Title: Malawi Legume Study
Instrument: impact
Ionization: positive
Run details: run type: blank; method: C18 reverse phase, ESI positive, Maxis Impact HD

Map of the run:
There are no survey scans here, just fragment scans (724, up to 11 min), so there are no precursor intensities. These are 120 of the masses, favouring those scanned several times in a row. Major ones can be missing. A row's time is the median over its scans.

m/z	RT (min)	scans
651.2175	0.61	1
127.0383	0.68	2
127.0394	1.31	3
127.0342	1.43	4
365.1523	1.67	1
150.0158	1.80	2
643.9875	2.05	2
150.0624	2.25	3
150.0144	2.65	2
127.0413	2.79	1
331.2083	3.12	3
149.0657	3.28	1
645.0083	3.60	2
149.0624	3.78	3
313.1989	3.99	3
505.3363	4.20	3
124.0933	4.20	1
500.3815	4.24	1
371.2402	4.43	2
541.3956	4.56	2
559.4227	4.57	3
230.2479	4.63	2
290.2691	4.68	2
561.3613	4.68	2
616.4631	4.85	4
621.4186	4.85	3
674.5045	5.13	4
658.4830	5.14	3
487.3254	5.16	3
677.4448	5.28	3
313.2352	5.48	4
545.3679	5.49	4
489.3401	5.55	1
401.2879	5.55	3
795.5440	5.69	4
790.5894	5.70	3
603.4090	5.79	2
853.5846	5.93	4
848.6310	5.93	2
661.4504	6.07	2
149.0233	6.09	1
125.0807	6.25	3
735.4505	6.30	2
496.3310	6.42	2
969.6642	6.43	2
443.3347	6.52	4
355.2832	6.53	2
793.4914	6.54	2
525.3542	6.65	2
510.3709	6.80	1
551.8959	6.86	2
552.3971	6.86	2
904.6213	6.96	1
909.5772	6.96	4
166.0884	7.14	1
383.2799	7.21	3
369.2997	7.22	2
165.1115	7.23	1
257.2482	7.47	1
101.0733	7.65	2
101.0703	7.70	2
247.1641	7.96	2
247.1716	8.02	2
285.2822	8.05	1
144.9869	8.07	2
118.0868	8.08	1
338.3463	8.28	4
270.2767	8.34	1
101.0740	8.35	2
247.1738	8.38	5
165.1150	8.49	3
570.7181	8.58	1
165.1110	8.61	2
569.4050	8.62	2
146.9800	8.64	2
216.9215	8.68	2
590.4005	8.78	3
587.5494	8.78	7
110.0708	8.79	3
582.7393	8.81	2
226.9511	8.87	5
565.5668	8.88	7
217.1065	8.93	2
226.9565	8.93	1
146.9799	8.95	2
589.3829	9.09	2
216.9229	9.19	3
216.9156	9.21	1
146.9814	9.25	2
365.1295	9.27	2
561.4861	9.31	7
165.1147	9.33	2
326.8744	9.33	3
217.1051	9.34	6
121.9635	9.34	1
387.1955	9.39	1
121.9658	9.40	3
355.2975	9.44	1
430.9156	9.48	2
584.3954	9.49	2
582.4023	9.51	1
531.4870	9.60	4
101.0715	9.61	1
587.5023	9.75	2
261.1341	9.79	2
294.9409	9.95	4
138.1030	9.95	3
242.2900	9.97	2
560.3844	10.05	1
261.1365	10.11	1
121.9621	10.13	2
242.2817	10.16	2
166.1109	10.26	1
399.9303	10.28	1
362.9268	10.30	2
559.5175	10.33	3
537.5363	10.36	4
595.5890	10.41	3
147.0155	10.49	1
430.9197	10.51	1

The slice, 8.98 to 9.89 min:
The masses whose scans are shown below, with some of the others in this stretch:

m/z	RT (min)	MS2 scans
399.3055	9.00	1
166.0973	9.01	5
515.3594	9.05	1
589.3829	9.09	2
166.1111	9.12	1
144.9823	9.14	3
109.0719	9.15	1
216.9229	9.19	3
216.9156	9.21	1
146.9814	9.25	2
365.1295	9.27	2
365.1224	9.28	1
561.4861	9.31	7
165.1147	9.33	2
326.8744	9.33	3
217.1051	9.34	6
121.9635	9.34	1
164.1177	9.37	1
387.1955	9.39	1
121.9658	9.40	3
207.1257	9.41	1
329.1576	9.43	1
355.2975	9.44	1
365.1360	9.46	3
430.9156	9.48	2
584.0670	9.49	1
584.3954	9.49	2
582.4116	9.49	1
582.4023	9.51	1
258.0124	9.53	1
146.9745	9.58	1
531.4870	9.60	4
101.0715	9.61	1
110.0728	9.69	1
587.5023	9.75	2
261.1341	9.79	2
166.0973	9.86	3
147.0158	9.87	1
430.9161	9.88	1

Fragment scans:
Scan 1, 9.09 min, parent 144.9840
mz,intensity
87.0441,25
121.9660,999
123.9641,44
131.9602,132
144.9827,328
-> Tentative composition C5H2N2NaS+. A better scan would help confirm this. Some main peaks are unassigned, so the spectrum may be mixed.

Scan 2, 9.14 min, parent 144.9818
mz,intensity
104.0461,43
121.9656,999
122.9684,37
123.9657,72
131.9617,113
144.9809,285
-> Reads as inorganic or metal-containing ion.

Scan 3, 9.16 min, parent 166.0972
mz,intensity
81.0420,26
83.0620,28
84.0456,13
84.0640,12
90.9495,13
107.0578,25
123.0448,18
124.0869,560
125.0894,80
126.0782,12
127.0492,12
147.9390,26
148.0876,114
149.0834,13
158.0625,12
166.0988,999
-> Likely formula C8H11N3O ([M+H]+, ion C8H12N3O+). A better scan would help confirm this.
Assigned peaks:
  124.0869 C6H10N3+ (C2H2O lost)
  148.0876 C8H10N3+ (H2O lost)
  166.0988 precursor

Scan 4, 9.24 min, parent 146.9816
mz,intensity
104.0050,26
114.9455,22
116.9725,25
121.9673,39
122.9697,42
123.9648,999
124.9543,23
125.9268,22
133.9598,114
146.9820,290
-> Reads as inorganic or metal-containing ion.

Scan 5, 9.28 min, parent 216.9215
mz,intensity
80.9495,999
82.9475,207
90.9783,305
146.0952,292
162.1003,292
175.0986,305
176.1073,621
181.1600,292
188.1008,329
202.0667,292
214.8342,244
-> Probably not a sample metabolite as such: salt cluster ion, C2O2ClF3Na3+. A better scan would help confirm this.

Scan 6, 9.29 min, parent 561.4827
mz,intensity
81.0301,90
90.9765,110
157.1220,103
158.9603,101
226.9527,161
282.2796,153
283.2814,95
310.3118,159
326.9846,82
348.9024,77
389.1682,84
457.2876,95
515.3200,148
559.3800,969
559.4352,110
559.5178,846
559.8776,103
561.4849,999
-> Tentative composition C34H66NaO4+. This ion alone may not settle the call.

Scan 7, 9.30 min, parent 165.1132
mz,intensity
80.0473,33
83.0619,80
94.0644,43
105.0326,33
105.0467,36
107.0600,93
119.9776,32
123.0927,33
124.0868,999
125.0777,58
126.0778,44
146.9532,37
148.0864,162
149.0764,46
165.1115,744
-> Precursor loses NH3 to 148.0864. Ranked ion formulas (unconfirmed): C8H13N4+ 0.95. If C8H13N4+: peaks explained: 148.0864 C8H10N3+, 124.0868 C6H10N3+, 107.0600 C6H7N2+, 94.0644 C6H8N+.

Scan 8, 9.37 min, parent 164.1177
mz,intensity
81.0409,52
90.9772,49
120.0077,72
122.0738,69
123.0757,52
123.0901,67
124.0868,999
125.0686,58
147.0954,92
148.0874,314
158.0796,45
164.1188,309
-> Likely formula C9H13N3 ([M+H]+, ion C9H14N3+). A better scan would help confirm this.
Assigned peaks:
  124.0868 C6H10N3+ (C3H4 lost)
  148.0874 C8H10N3+ (CH4 lost)
  164.1188 precursor

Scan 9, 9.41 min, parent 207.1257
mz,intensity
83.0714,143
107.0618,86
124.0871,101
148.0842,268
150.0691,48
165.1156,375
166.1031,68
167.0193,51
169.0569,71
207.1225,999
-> Tentative composition C10H15N4O+. A better scan would help confirm this.

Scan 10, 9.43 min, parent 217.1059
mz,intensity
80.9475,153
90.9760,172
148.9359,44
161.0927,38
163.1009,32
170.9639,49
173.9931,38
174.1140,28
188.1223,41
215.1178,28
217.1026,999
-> Reads as inorganic or metal-containing ion. A better scan would help confirm this.

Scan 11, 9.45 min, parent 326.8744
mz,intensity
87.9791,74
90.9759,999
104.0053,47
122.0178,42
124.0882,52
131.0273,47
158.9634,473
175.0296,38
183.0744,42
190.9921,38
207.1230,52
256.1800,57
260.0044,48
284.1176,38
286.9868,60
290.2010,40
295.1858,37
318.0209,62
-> Probably not a sample metabolite as such: salt cluster ion, C2H4O4Cl2F3Na3K+. A better scan would help confirm this.

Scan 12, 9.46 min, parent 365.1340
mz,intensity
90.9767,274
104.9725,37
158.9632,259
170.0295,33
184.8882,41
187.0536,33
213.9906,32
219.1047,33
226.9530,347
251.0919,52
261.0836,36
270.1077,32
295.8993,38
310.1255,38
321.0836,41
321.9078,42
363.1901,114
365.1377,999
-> Tentative composition C20H22NaO5+. A better scan would help confirm this.

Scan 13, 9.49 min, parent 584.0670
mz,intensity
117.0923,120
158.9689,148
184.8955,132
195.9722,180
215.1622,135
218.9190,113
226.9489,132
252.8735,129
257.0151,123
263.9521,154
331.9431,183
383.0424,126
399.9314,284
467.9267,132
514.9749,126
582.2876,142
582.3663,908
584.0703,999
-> By mass alone: 117.0923 C6H13O2+.

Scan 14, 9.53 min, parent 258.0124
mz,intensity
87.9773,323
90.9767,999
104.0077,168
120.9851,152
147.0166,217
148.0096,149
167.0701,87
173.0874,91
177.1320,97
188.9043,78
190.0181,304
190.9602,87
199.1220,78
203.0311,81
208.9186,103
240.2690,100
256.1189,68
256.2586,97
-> Reads as inorganic or metal-containing ion. A better scan would help confirm this.

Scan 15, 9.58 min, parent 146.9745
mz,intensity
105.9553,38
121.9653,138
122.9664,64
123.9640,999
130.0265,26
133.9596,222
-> Reads as inorganic or metal-containing ion.

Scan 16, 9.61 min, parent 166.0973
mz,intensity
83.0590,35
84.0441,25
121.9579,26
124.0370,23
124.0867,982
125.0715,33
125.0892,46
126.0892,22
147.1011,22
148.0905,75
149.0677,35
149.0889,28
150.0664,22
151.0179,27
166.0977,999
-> Tentative composition C8H12N3O+. A better scan would help confirm this.
Assigned peaks:
  124.0867 C6H10N3+ (C2H2O lost)
  166.0977 precursor

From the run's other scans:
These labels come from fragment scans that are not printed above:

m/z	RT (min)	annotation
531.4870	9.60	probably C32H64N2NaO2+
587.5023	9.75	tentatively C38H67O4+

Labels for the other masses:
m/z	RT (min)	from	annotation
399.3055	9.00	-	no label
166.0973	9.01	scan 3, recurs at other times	probably C8H11N3O [M+H]+ (perhaps background, or a peak's tail)
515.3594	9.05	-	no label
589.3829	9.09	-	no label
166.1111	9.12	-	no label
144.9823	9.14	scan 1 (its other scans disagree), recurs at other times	tentatively C5H2N2NaS+ (the spectrum may be mixed) (perhaps background, or a peak's tail)
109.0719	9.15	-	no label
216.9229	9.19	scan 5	probably a salt cluster ion
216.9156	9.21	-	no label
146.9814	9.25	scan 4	probably an inorganic or metal-containing ion
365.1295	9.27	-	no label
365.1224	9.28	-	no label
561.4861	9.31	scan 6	tentatively C34H66NaO4+
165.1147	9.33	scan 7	no label
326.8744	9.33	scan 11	probably a salt cluster ion
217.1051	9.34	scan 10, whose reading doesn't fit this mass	no label
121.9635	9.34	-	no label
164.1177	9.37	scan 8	probably C9H13N3 [M+H]+
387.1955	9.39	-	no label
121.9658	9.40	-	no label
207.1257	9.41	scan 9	tentatively C10H15N4O+
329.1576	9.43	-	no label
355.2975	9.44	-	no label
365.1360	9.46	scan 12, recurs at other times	tentatively C20H22NaO5+ (perhaps background, or a peak's tail)
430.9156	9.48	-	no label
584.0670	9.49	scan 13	no label
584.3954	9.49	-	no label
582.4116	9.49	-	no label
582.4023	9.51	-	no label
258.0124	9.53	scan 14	probably an inorganic or metal-containing ion
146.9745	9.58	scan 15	probably an inorganic or metal-containing ion
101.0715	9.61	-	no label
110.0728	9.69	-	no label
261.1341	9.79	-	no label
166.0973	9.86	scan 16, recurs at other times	tentatively C8H12N3O+ (perhaps background, or a peak's tail)
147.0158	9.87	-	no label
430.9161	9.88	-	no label